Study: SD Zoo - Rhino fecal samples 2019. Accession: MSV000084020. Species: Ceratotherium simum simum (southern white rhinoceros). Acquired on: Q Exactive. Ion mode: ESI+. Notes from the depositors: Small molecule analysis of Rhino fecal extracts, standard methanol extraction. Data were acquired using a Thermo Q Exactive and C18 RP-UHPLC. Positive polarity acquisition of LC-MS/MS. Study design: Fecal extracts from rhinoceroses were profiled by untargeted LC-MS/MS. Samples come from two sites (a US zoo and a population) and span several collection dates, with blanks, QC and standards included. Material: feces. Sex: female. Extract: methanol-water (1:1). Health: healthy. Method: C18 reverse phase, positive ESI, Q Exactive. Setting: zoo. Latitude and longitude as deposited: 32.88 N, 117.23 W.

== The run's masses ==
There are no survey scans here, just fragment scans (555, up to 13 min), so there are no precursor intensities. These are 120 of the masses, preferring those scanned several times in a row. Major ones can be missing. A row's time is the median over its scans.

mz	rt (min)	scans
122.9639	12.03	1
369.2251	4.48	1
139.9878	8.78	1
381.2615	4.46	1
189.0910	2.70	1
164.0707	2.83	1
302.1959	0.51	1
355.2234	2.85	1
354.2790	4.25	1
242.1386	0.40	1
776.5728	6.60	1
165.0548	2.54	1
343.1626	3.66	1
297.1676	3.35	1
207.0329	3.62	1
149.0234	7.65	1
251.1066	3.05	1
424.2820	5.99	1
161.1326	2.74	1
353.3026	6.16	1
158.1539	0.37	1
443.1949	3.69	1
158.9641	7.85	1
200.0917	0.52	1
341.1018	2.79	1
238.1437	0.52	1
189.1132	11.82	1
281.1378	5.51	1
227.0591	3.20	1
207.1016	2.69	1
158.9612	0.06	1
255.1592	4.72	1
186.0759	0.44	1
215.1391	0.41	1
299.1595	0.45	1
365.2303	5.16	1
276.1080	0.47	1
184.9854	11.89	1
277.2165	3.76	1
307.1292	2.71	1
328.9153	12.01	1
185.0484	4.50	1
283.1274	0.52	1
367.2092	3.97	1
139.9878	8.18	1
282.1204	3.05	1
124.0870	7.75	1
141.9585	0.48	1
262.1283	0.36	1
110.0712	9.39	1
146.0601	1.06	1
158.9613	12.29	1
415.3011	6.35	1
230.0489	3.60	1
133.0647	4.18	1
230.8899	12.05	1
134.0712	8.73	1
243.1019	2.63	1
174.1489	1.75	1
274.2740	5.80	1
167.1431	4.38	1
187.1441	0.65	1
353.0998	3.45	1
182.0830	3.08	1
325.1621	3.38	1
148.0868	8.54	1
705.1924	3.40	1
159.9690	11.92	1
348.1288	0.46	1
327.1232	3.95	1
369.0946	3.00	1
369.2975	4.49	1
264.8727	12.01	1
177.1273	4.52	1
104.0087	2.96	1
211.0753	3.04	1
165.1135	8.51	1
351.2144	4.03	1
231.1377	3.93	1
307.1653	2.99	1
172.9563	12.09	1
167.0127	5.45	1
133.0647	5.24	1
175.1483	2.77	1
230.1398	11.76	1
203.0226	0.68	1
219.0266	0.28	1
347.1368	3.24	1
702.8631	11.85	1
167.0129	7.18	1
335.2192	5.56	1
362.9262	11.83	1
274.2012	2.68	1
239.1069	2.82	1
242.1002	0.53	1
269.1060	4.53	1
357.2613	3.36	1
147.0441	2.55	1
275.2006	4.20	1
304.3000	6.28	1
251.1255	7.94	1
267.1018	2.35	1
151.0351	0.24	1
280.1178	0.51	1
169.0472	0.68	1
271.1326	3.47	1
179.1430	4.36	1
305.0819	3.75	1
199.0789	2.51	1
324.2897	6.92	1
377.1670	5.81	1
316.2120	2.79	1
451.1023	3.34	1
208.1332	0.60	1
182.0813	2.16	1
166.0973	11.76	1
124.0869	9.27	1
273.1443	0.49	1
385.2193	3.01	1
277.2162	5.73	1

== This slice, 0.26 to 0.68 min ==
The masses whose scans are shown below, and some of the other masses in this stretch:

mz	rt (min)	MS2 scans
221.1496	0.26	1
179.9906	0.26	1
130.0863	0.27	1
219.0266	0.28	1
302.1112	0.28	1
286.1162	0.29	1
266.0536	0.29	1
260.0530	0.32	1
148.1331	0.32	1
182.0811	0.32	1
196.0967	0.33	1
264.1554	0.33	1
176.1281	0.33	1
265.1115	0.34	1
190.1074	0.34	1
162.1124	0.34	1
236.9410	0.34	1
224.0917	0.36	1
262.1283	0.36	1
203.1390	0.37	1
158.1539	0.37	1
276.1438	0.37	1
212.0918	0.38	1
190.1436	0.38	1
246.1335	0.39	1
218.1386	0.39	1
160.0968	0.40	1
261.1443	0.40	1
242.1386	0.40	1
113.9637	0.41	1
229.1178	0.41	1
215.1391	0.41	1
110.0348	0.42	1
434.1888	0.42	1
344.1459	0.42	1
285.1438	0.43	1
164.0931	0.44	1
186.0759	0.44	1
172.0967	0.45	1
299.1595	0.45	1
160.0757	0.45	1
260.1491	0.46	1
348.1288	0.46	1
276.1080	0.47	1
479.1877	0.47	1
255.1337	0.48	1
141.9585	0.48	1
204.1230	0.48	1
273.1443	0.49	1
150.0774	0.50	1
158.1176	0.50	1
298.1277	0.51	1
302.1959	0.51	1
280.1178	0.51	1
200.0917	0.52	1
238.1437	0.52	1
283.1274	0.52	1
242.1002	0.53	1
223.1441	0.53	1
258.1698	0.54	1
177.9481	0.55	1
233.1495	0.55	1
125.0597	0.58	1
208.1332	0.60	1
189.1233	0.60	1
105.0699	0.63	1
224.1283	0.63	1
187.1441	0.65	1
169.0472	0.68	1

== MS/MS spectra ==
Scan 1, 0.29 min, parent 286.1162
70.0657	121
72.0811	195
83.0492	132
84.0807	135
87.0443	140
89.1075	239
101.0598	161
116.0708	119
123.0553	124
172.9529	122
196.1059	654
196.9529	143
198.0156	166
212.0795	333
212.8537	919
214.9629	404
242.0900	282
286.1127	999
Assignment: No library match. No confident formula. Fragments with one fitting formula: 123.0553 C6H7N2O+, 116.0708 C5H10NO2+, 101.0598 C5H9O2+, 89.1075 C4H13N2+, 87.0443 C4H7O2+, 84.0807 C5H10N+, 83.0492 C5H7O+, 72.0811 C4H10N+.

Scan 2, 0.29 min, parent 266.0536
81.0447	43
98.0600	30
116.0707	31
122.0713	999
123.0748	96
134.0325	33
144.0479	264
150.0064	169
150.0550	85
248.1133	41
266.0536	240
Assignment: Tentatively Deoxycytidine, N=c1ccn(C2CC(O)C(CO)O2)c(O)n1 (C9H13N3O4, [M+K]+). A better scan would help confirm this. (p = 0.55).
Annotated peaks: 81.0447 C4H5N2+ (loss of C5H8KNO4); 122.0713 C6H8N3+ (loss of C3H5KO4); 150.0064 C4H5KN3O+ (loss of C5H8O3); 150.0550 C8H8NO2+ (loss of CH5KN2O2); 266.0536 C9H13KN3O4+ precursor
Chance of each structure for C9H13N3O4 [M+K]+: 0.55 Deoxycytidine, N=c1ccn(C2CC(O)C(CO)O2)c(O)n1; 0.45 other

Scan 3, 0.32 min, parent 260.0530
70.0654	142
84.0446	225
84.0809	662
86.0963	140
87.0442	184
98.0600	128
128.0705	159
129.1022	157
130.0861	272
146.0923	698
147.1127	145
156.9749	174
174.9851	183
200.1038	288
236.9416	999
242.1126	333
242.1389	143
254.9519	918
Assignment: Best ion formula, uncertain: C6H15NO8P+. The call may need more than this one scan.

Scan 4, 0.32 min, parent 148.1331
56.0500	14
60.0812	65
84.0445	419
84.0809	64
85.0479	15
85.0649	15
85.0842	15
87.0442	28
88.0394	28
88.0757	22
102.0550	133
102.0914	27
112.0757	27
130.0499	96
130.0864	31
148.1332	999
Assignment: Best ion formula, uncertain: C7H18NO2+. The call may need more than this one scan.

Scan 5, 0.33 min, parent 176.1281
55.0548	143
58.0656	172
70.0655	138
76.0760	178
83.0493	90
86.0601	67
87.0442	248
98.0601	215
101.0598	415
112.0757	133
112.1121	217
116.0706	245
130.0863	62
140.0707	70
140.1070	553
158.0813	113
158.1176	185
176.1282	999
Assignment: Tentatively 5-(2-hydroxypropylamino)pentanoic acid, CC(O)CNCCCCC(=O)O (C8H17NO3, [M+H]+). (p = 0.61).
Annotated peaks: 55.0548 C4H7+ (loss of C4H11NO3); 58.0656 C3H8N+ (loss of C5H10O3); 70.0655 C4H8N+ (loss of C4H10O3); 76.0760 C3H10NO+ (loss of C5H8O2); 83.0493 C5H7O+; 86.0601 C4H8NO+ (loss of C4H10O2); 87.0442 C4H7O2+ (loss of C4H11NO); 98.0601 C5H8NO+; 101.0598 C5H9O2+ (loss of C3H9NO); 112.0757 C6H10NO+; 112.1121 C7H14N+ (loss of CH2O2 + H2O); 116.0706 C5H10NO2+ (loss of C3H8O); 130.0863 C6H12NO2+ (loss of C2H6O); 140.1070 C8H14NO+ (loss of 2 H2O); 158.1176 C8H16NO2+ (loss of H2O); 176.1282 C8H18NO3+ precursor
Chance of each structure for C8H17NO3 [M+H]+: 0.61 5-(2-hydroxypropylamino)pentanoic acid, CC(O)CNCCCCC(=O)O; 0.09 5-(3-hydroxypropylamino)pentanoic acid, O=C(O)CCCCNCCCO; 0.30 other

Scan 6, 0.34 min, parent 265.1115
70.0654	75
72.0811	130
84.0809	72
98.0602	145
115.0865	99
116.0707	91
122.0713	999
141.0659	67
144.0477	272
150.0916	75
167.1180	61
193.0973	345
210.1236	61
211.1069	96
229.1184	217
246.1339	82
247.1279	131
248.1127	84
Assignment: Best ion formula, uncertain: C12H17N4OS+. (p = 0.88). Class: Diazines.
Annotated peaks: 70.0654 C4H8N+ (loss of C8H9N3OS); 72.0811 C4H10N+ (loss of C8H7N3OS); 84.0809 C5H10N+ (loss of C7H7N3OS); 98.0602 C5H8NO+ (loss of C7H9N3S); 115.0865 C5H11N2O+ (loss of C7H6N2S); 122.0713 C6H8N3+ (loss of C6H9NOS); 144.0477 C6H10NOS+ (loss of C6H7N3); 150.0916 C9H12NO+ (loss of C3H5N3S); 167.1180 C9H15N2O+ (loss of C3H2N2S)

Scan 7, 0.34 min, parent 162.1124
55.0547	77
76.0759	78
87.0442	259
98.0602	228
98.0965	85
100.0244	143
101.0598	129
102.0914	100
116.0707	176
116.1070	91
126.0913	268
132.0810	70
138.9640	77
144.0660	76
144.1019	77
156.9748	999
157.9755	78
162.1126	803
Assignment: Composition C7H16NO3+; not identified further.

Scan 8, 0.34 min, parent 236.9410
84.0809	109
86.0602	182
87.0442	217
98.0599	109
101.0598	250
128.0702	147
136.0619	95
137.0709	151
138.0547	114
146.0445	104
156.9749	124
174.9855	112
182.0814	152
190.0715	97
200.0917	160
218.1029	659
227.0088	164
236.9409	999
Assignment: Reads as inorganic or metal-containing ion. A better scan would help confirm this. (p = 0.78)

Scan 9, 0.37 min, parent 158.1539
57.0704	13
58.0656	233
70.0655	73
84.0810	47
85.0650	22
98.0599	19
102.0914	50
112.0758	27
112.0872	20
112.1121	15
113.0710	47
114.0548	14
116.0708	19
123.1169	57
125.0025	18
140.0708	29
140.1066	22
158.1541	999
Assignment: Tentatively 2,2,6,6-Tetramethyl-4-piperidinol, CC1(C)CC(O)CC(C)(C)N1 (C9H19NO, [M+H]+). (p = 0.65).
Annotated peaks: 57.0704 C4H9+ (loss of C5H11NO); 58.0656 C3H8N+ (loss of C6H12O); 70.0655 C4H8N+ (loss of C5H12O); 84.0810 C5H10N+ (loss of C4H10O); 85.0650 C5H9O+ (loss of C4H11N); 102.0914 C5H12NO+ (loss of C4H8); 112.1121 C7H14N+ (loss of C2H6O); 123.1169 C9H15+ (loss of H2O + NH3); 158.1541 C9H20NO+ precursor
Chance of each structure for C9H19NO [M+H]+: 0.65 2,2,6,6-Tetramethyl-4-piperidinol, CC1(C)CC(O)CC(C)(C)N1; 0.35 other

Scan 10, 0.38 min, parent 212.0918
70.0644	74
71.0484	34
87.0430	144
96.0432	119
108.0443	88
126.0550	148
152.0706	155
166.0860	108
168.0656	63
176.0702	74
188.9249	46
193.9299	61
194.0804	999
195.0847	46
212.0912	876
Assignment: C10H14NO4+; most likely C10H13NO4 as [M+H]+. No structure assigned. (p = 0.90).
Annotated peaks: 70.0644 C4H8N+ (loss of C6H6O4); 108.0443 C6H6NO+ (loss of C4H8O3); 126.0550 C6H8NO2+ (loss of C4H6O2); 152.0706 C8H10NO2+ (loss of C2H4O2); 166.0860 C9H12NO2+ (loss of CH2O2); 168.0656 C8H10NO3+ (loss of C2H4O); 176.0702 C10H10NO2+ (loss of 2 H2O); 194.0804 C10H12NO3+ (loss of H2O); 212.0912 C10H14NO4+ precursor
Chance of each structure for C10H13NO4 [M+H]+: 0.31 4-[2-formyl-5-(hydroxymethyl)pyrrol-1-yl]butanoic acid, O=Cc1ccc(CO)n1CCCC(=O)O; 0.69 other

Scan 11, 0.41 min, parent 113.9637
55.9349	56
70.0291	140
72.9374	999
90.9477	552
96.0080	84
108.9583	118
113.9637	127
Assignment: Likely iron adduct ion: FeC2H4NO+. (p = 0.97)

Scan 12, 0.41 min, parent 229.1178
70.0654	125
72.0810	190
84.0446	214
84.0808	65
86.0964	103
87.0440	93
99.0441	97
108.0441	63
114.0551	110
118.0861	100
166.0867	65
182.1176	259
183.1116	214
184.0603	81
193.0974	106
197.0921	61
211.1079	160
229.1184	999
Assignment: Comes out with scan 10, and together they fit one molecule, C10H13NO4, as [M+H]+ there and [M+NH4]+ here. That would make the ion C10H17N2O4+.
Annotated peaks: 70.0654 C4H8N+ (loss of C6H9NO4); 72.0810 C4H10N+ (loss of C6H7NO4); 84.0446 C4H6NO+ (loss of C6H11NO3); 84.0808 C5H10N+ (loss of C5H7NO4); 86.0964 C5H12N+ (loss of C5H5NO4); 87.0440 C4H7O2+ (loss of C6H10N2O2); 99.0441 C5H7O2+ (loss of C5H10N2O2); 108.0441 C6H6NO+ (loss of C4H11NO3); 114.0551 C5H8NO2+ (loss of C5H9NO2); 118.0861 C5H12NO2+ (loss of C5H5NO2); 166.0867 C9H12NO2+ (loss of CH5NO2); 184.0603 C8H10NO4+ (loss of C2H7N); 193.0974 C10H13N2O2+ (loss of 2 H2O); 197.0921 C9H13N2O3+ (loss of CH4O); 211.1079 C10H15N2O3+ (loss of H2O); 229.1184 C10H17N2O4+ precursor

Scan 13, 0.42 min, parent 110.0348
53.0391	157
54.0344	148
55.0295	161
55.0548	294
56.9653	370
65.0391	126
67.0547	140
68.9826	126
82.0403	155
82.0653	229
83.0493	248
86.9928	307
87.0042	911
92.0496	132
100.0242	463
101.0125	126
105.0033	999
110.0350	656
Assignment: Composition C4H4N3O+; not identified further. Possibly formed in the source. Some main peaks are unassigned, so the spectrum may be mixed.

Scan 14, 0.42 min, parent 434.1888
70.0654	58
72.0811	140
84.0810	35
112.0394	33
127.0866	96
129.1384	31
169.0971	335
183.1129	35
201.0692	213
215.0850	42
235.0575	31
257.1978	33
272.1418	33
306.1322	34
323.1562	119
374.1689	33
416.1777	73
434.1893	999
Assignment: C17H32N5O4S2+; most likely C17H31N5O4S2 as [M+H]+. No structure assigned. (p = 0.84). Class: Carboxylic acids and derivatives.
Annotated peaks: 70.0654 C4H8N+; 72.0811 C4H10N+; 84.0810 C5H10N+; 112.0394 C5H6NO2+; 127.0866 C6H11N2O+; 129.1384 C7H17N2+; 169.0971 C8H13N2O2+; 183.1129 C9H15N2O2+; 257.1978 C12H25N4O2+ (loss of C5H7NO2S2); 323.1562 C12H27N4O2S2+ (loss of C5H5NO2); 374.1689 C15H28N5O2S2+ (loss of C2H4O2); 416.1777 C17H30N5O3S2+ (loss of H2O); 434.1893 C17H32N5O4S2+ precursor

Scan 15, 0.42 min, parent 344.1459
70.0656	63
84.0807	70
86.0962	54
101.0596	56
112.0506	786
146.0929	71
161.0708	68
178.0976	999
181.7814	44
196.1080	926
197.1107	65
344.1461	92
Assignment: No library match. Formula candidates: C15H26N3O2S2+, score 0.50; C14H22N3O7+, score 0.11. Fragments with one fitting formula: 161.0708 C9H9N2O+, 146.0929 C5H12N3O2+, 112.0506 C4H6N3O+, 101.0596 C5H9O2+, 86.0962 C5H12N+, 84.0807 C5H10N+, 70.0656 C4H8N+.

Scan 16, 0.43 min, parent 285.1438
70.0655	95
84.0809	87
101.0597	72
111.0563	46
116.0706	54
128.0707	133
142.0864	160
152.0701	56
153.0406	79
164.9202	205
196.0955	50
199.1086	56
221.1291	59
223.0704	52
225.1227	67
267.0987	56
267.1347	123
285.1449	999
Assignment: Best ion formula, uncertain: C13H21N2O5+. A better scan would help confirm this. (p = 0.77).
Annotated peaks: 70.0655 C4H8N+; 84.0809 C5H10N+; 101.0597 C5H9O2+ (loss of C8H12N2O3); 111.0563 C5H7N2O+ (loss of C8H14O4); 116.0706 C5H10NO2+ (loss of C8H11NO3); 128.0707 C6H10NO2+ (loss of C7H11NO3); 142.0864 C7H12NO2+ (loss of C6H9NO3); 152.0701 C8H10NO2+ (loss of C5H11NO3); 199.1086 C9H15N2O3+ (loss of C4H6O2); 221.1291 C12H17N2O2+ (loss of CH2O2 + H2O); 225.1227 C11H17N2O3+ (loss of C2H4O2); 267.1347 C13H19N2O4+ (loss of H2O); 285.1449 C13H21N2O5+ precursor

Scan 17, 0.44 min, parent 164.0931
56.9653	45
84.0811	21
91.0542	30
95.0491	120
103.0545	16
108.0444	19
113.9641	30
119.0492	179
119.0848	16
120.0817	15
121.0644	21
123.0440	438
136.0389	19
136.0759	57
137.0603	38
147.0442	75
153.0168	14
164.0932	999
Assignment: Best ion formula, uncertain: C7H10N5+.

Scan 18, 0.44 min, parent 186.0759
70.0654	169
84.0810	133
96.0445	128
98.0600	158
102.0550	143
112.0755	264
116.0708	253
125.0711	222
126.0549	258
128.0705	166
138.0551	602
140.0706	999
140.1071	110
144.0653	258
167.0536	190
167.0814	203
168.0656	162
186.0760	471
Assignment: Composition C8H12NO4+; not identified further. (p = 1.00).
Annotated peaks: 70.0654 C4H8N+ (loss of C4H4O4); 84.0810 C5H10N+ (loss of C3H2O4); 96.0445 C5H6NO+ (loss of C3H6O3); 98.0600 C5H8NO+ (loss of C3H4O3); 102.0550 C4H8NO2+ (loss of C4H4O2); 112.0755 C6H10NO+ (loss of C2H2O3); 116.0708 C5H10NO2+ (loss of C3H2O2); 126.0549 C6H8NO2+ (loss of C2H4O2); 128.0705 C6H10NO2+ (loss of C2H2O2); 138.0551 C7H8NO2+ (loss of CH4O2); 140.0706 C7H10NO2+ (loss of CH2O2); 144.0653 C6H10NO3+ (loss of C2H2O); 168.0656 C8H10NO3+ (loss of H2O); 186.0760 C8H12NO4+ precursor

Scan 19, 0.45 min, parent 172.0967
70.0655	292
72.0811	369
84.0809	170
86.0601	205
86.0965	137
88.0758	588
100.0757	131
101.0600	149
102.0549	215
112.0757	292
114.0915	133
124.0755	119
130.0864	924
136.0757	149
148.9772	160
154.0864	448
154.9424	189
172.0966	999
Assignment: Composition C8H14NO3+; not identified further. (p = 0.99).
Annotated peaks: 70.0655 C4H8N+ (loss of C4H6O3); 72.0811 C4H10N+ (loss of C4H4O3); 84.0809 C5H10N+ (loss of C3H4O3); 86.0601 C4H8NO+ (loss of C4H6O2); 86.0965 C5H12N+ (loss of C3H2O3); 88.0758 C4H10NO+ (loss of C4H4O2); 100.0757 C5H10NO+ (loss of C3H4O2); 101.0600 C5H9O2+ (loss of C3H5NO); 102.0549 C4H8NO2+ (loss of C4H6O); 112.0757 C6H10NO+ (loss of C2H4O2); 114.0915 C6H12NO+ (loss of C2H2O2); 124.0755 C7H10NO+ (loss of CH4O2); 130.0864 C6H12NO2+ (loss of C2H2O); 136.0757 C8H10NO+ (loss of 2 H2O); 154.0864 C8H12NO2+ (loss of H2O); 172.0966 C8H14NO3+ precursor

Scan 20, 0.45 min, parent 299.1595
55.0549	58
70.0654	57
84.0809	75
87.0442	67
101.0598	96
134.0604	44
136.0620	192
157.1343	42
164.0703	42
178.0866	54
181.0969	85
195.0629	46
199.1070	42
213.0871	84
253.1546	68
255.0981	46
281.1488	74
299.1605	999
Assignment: Composition C14H23N2O5+; not identified further. A better scan would help confirm this. (p = 0.92).
Annotated peaks: 55.0549 C4H7+; 70.0654 C4H8N+; 84.0809 C5H10N+; 87.0442 C4H7O2+; 101.0598 C5H9O2+ (loss of C9H14N2O3); 134.0604 C8H8NO+ (loss of C6H15NO4); 157.1343 C8H17N2O+ (loss of C6H6O4); 164.0703 C9H10NO2+ (loss of C5H13NO3); 178.0866 C10H12NO2+ (loss of C4H11NO3); 181.0969 C9H13N2O2+ (loss of C5H10O3); 199.1070 C9H15N2O3+ (loss of C5H8O2); 213.0871 C9H13N2O4+ (loss of C5H10O); 253.1546 C13H21N2O3+ (loss of CH2O2); 255.0981 C11H15N2O5+ (loss of C3H8); 281.1488 C14H21N2O4+ (loss of H2O); 299.1605 C14H23N2O5+ precursor

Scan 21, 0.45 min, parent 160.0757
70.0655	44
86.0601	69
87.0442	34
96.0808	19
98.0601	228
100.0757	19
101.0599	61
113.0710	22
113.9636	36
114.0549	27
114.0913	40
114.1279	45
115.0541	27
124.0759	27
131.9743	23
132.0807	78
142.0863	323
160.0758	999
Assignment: Composition C10H10NO+; not identified further.

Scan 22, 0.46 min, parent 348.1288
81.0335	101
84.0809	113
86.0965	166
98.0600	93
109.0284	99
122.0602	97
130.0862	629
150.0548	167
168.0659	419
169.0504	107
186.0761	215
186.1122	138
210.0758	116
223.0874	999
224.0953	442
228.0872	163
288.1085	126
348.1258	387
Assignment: Best ion formula, uncertain: C14H22NO9+. (p = 0.53).
Annotated peaks: 81.0335 C5H5O+; 84.0809 C5H10N+; 86.0965 C5H12N+; 98.0600 C5H8NO+; 109.0284 C6H5O2+; 122.0602 C7H8NO+; 130.0862 C6H12NO2+; 150.0548 C8H8NO2+ (loss of C6H14O7); 168.0659 C8H10NO3+ (loss of C6H12O6); 169.0504 C8H9O4+ (loss of C6H13NO5); 186.0761 C8H12NO4+ (loss of C6H10O5); 186.1122 C9H16NO3+ (loss of C5H6O6); 210.0758 C10H12NO4+ (loss of C4H10O5); 228.0872 C10H14NO5+ (loss of C4H8O4); 288.1085 C12H18NO7+ (loss of C2H4O2); 348.1258 C14H22NO9+ precursor
Chance of each structure for C14H21NO9 [M+H]+: 0.14 CC(=O)OCC1OC(OC(C)=O)C(N)C(OC(C)=O)C1OC(C)=O; 0.05 CC(=O)NC1C(O)OC(C(COC(C)=O)OC(C)=O)C1OC(C)=O; 0.03 CC(=O)NC1C(OC(C)=O)OC(COC(C)=O)C(OC(C)=O)C1O; 0.78 other

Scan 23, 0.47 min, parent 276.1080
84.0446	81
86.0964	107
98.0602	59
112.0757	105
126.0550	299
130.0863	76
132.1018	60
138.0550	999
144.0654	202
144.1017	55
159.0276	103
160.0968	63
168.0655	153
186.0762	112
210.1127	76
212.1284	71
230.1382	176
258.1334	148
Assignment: Composition C11H18NO7+; not identified further. (p = 0.99).
Annotated peaks: 84.0446 C4H6NO+ (loss of C7H12O6); 86.0964 C5H12N+ (loss of C6H6O7); 98.0602 C5H8NO+ (loss of C6H10O6); 112.0757 C6H10NO+ (loss of C5H8O6); 126.0550 C6H8NO2+ (loss of C5H10O5); 130.0863 C6H12NO2+ (loss of C5H6O5); 132.1018 C6H14NO2+ (loss of C5H4O5); 138.0550 C7H8NO2+ (loss of C4H10O5); 144.0654 C6H10NO3+ (loss of C5H8O4); 144.1017 C7H14NO2+ (loss of C4H4O5); 160.0968 C7H14NO3+ (loss of C4H4O4); 168.0655 C8H10NO3+ (loss of C3H8O4); 186.0762 C8H12NO4+ (loss of C3H6O3)
Chance of each structure: 0.18 CC(O)=NC1C2OCC(O2)C(O)C1OC(C)C(=O)O as [M+H]+; 0.16 N-Acetylmuramic Acid, CC(=O)NC1C(O)OC(CO)C(O)C1OC(C)C(=O)O as [M+H-H2O]+; 0.66 other

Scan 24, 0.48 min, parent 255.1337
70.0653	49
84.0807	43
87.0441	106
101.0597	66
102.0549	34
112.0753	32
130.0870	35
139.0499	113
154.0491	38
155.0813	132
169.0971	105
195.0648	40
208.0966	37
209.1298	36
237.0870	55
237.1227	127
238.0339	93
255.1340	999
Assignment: Best ion formula, uncertain: C12H19N2O4+. (p = 0.85).
Annotated peaks: 70.0653 C4H8N+ (loss of C8H11NO4); 84.0807 C5H10N+ (loss of C7H9NO4); 87.0441 C4H7O2+ (loss of C8H12N2O2); 101.0597 C5H9O2+ (loss of C7H10N2O2); 102.0549 C4H8NO2+ (loss of C8H11NO2); 112.0753 C6H10NO+ (loss of C6H9NO3); 130.0870 C6H12NO2+ (loss of C6H7NO2); 139.0499 C6H7N2O2+ (loss of C6H12O2); 154.0491 C7H8NO3+ (loss of C5H11NO); 155.0813 C7H11N2O2+ (loss of C5H8O2); 169.0971 C8H13N2O2+ (loss of C4H6O2); 195.0648 C10H11O4+ (loss of C2H8N2); 208.0966 C11H14NO3+ (loss of CH5NO); 237.1227 C12H17N2O3+ (loss of H2O); 255.1340 C12H19N2O4+ precursor

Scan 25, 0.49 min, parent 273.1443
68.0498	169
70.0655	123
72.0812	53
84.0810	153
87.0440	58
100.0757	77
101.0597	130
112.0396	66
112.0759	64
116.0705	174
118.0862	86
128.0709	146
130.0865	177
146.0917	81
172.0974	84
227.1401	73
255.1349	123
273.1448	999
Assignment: C12H21N2O5+; most likely C12H20N2O5 as [M+H]+. No structure assigned. (p = 0.80). Class: Carboxylic acids and derivatives.
Annotated peaks: 68.0498 C4H6N+; 70.0655 C4H8N+; 72.0812 C4H10N+; 84.0810 C5H10N+ (loss of C7H11NO5); 87.0440 C4H7O2+ (loss of C8H14N2O3); 100.0757 C5H10NO+ (loss of C7H11NO4); 101.0597 C5H9O2+ (loss of C7H12N2O3); 112.0396 C5H6NO2+ (loss of C7H15NO3); 112.0759 C6H10NO+ (loss of C6H11NO4); 116.0705 C5H10NO2+ (loss of C7H11NO3); 118.0862 C5H12NO2+ (loss of C7H9NO3); 128.0709 C6H10NO2+ (loss of C6H11NO3); 130.0865 C6H12NO2+ (loss of C6H9NO3); 172.0974 C8H14NO3+ (loss of C4H7NO2); 227.1401 C11H19N2O3+ (loss of CH2O2); 255.1349 C12H19N2O4+ (loss of H2O); 273.1448 C12H21N2O5+ precursor

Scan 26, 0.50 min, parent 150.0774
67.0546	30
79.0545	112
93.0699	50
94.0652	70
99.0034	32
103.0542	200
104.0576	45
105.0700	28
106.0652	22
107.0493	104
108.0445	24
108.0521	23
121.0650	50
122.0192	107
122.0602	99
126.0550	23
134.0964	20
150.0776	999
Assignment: Best ion formula, uncertain: C6H8N5+.

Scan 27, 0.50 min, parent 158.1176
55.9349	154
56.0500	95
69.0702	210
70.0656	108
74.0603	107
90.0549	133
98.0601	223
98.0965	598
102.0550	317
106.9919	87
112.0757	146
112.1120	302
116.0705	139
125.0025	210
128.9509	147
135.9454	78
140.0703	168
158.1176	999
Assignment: C8H16NO2+; most likely C8H15NO2 as [M+H]+. No structure assigned. (p = 0.76).
Annotated peaks: 56.0500 C3H6N+ (loss of C5H10O2); 69.0702 C5H9+ (loss of C3H7NO2); 70.0656 C4H8N+ (loss of C4H8O2); 74.0603 C3H8NO+ (loss of C5H8O); 90.0549 C3H8NO2+ (loss of C5H8); 98.0601 C5H8NO+ (loss of C3H8O); 98.0965 C6H12N+ (loss of C2H4O2); 102.0550 C4H8NO2+ (loss of C4H8); 112.0757 C6H10NO+ (loss of C2H6O); 112.1120 C7H14N+ (loss of CH2O2); 116.0705 C5H10NO2+ (loss of C3H6); 158.1176 C8H16NO2+ precursor

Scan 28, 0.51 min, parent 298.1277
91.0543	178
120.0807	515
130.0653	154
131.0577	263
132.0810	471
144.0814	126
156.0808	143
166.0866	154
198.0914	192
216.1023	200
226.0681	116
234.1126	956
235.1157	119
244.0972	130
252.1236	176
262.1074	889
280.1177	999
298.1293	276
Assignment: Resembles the [M+H]+ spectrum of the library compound (O=CC(NC(Cc1ccccc1)C(=O)O)C(O)C(O)C(O)CO, m/z 328.1391); the precursor differs by -CH2O. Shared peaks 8, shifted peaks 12. Formula C14H19NO6, [M+H]+. Treat the relationship as a lead only.
Annotated peaks: 91.0543 C7H7+; 120.0807 C8H10N+ (loss of C6H10O6); 130.0653 C9H8N+ (loss of C5H12O6); 132.0810 C9H10N+ (loss of C5H10O6); 144.0814 C10H10N+ (loss of C4H10O6); 156.0808 C11H10N+; 166.0866 C9H12NO2+ (loss of C5H8O4); 198.0914 C13H12NO+; 216.1023 C13H14NO2+; 234.1126 C13H16NO3+ (loss of CH2O2 + H2O); 244.0972 C14H14NO3+ (loss of 3 H2O); 252.1236 C13H18NO4+ (loss of CH2O2); 262.1074 C14H16NO4+ (loss of 2 H2O); 280.1177 C14H18NO5+ (loss of H2O); 298.1293 C14H20NO6+ precursor

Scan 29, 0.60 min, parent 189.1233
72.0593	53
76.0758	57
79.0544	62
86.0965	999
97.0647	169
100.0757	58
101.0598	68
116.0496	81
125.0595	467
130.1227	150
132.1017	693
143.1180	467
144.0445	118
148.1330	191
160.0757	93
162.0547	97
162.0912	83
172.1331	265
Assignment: C8H17N2O3+; most likely C8H16N2O3 as [M+H]+. No structure assigned. (p = 0.93). Class: Carboxylic acids and derivatives.
Annotated peaks: 76.0758 C3H10NO+ (loss of C5H7NO2); 79.0544 C6H7+; 86.0965 C5H12N+ (loss of C3H5NO3); 97.0647 C6H9O+ (loss of C2H8N2O2); 100.0757 C5H10NO+ (loss of C3H7NO2); 101.0598 C5H9O2+ (loss of C3H8N2O); 125.0595 C7H9O2+; 130.1227 C7H16NO+ (loss of CHNO2); 132.1017 C6H14NO2+ (loss of C2H3NO); 143.1180 C7H15N2O+ (loss of CH2O2)
Chance of each structure for C8H16N2O3 [M+H]+: 0.17 Gly-Ile, CCC(C)C(NC(=O)CN)C(=O)O; 0.09 Gly-Leu, CC(C)CC(NC(=O)CN)C(=O)O; 0.74 other

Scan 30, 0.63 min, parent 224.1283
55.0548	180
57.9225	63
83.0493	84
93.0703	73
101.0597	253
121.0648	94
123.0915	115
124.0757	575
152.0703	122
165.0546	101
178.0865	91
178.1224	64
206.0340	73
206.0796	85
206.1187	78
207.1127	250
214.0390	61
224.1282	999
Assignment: Composition C12H18NO3+; not identified further. (p = 0.95).
Annotated peaks: 55.0548 C4H7+ (loss of C8H11NO3); 83.0493 C5H7O+ (loss of C7H11NO2); 93.0703 C7H9+ (loss of C5H9NO3); 101.0597 C5H9O2+ (loss of C7H9NO); 121.0648 C8H9O+ (loss of C4H9NO2); 124.0757 C7H10NO+ (loss of C5H8O2); 152.0703 C8H10NO2+ (loss of C4H8O); 165.0546 C9H9O3+ (loss of C3H9N); 178.0865 C10H12NO2+ (loss of C2H6O); 178.1224 C11H16NO+ (loss of CH2O2); 224.1282 C12H18NO3+ precursor

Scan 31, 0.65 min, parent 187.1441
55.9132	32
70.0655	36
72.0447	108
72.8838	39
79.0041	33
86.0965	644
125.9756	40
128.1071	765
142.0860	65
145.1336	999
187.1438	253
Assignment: [M+H]+ of C9H18N2O2: N-(5-acetamidopentyl)acetamide, CC(=O)NCCCCCNC(C)=O. (p = 0.99). Class: Carboxylic acids and derivatives.
Annotated peaks: 72.0447 C3H6NO+ (loss of C6H13NO); 86.0965 C5H12N+ (loss of C4H7NO2); 128.1071 C7H14NO+ (piece *CCCCCNC(C)=O); 142.0860 C7H12NO2+ (loss of C2H7N); 145.1336 C7H17N2O+ (loss of C2H2O); 187.1438 C9H19N2O2+ precursor
Chance of each structure for C9H18N2O2 [M+H]+: 0.99 N-(5-acetamidopentyl)acetamide, CC(=O)NCCCCCNC(C)=O; 0.01 other

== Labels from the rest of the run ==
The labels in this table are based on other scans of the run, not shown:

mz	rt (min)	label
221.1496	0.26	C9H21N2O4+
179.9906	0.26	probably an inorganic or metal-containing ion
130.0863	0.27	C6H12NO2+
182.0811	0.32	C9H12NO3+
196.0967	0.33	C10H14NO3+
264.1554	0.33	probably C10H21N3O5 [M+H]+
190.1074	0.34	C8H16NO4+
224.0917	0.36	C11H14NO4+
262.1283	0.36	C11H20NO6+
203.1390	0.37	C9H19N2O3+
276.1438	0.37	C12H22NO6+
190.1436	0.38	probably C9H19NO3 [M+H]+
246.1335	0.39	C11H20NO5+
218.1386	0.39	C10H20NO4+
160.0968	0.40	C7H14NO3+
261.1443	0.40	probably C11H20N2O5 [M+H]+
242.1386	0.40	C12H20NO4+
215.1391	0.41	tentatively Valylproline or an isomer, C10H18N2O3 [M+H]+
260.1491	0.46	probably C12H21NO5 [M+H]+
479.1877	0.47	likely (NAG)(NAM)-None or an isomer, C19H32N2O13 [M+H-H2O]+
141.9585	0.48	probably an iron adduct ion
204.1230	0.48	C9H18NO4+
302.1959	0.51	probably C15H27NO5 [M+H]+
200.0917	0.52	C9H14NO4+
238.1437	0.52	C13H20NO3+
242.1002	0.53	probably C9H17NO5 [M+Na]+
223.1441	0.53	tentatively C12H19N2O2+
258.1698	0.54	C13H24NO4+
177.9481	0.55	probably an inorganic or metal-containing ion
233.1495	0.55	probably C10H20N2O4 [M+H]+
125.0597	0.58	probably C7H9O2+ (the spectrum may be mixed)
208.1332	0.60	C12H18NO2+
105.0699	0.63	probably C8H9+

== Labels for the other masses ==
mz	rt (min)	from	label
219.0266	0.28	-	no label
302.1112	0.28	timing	probably [M+K]+ of the molecule that gives 264.1554 (C10H21N3O5)
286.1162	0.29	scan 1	no label
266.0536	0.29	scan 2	tentatively Deoxycytidine, C9H13N3O4 [M+K]+
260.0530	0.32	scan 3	tentatively C6H15NO8P+
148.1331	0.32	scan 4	tentatively C7H18NO2+
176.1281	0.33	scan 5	tentatively 5-(2-hydroxypropylamino)pentanoic acid, C8H17NO3 [M+H]+
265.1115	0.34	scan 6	tentatively C12H17N4OS+
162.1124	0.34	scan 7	probably C7H16NO3+
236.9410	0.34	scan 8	probably an inorganic or metal-containing ion
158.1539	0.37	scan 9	tentatively 2,2,6,6-Tetramethyl-4-piperidinol, C9H19NO [M+H]+, usually a lab contaminant
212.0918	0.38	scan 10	probably C10H13NO4 [M+H]+
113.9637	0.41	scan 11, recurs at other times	probably an iron adduct ion (perhaps background, or a peak's tail)
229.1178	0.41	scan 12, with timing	probably [M+NH4]+ of the molecule that gives 212.0918 (C10H13NO4)
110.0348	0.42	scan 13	probably C4H4N3O+ (the spectrum may be mixed)
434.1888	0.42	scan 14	probably C17H31N5O4S2 [M+H]+
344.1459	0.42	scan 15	no label
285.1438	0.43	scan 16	tentatively C13H21N2O5+
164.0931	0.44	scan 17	tentatively C7H10N5+
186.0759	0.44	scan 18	C8H12NO4+
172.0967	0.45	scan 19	C8H14NO3+
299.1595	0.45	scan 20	probably C14H23N2O5+
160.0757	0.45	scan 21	probably C10H10NO+
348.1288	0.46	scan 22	tentatively C14H22NO9+
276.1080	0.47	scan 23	C11H18NO7+
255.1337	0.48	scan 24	tentatively C12H19N2O4+
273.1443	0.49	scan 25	probably C12H20N2O5 [M+H]+
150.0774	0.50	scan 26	tentatively C6H8N5+
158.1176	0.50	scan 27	probably C8H15NO2 [M+H]+
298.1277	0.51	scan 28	probably C14H19NO6 [M+H]+
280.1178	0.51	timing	probably [M+H-H2O]+ of the molecule that gives 298.1277 (C14H19NO6)
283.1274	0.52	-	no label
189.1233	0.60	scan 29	probably C8H16N2O3 [M+H]+
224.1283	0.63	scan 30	C12H18NO3+
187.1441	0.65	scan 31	N-(5-acetamidopentyl)acetamide, C9H18N2O2 [M+H]+
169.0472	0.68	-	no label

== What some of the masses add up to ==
- At 0.33 min, 2 masses probably come from one molecule, C10H21N3O5: 264.1554 [M+H]+ and 302.1112 [M+K]+.
- At 0.38 min, 2 masses probably come from one molecule, C10H13NO4: 212.0918 [M+H]+ and 229.1178 [M+NH4]+.
- At 0.51 min, 2 masses probably come from one molecule, C14H19NO6: 298.1277 [M+H]+ and 280.1178 [M+H-H2O]+.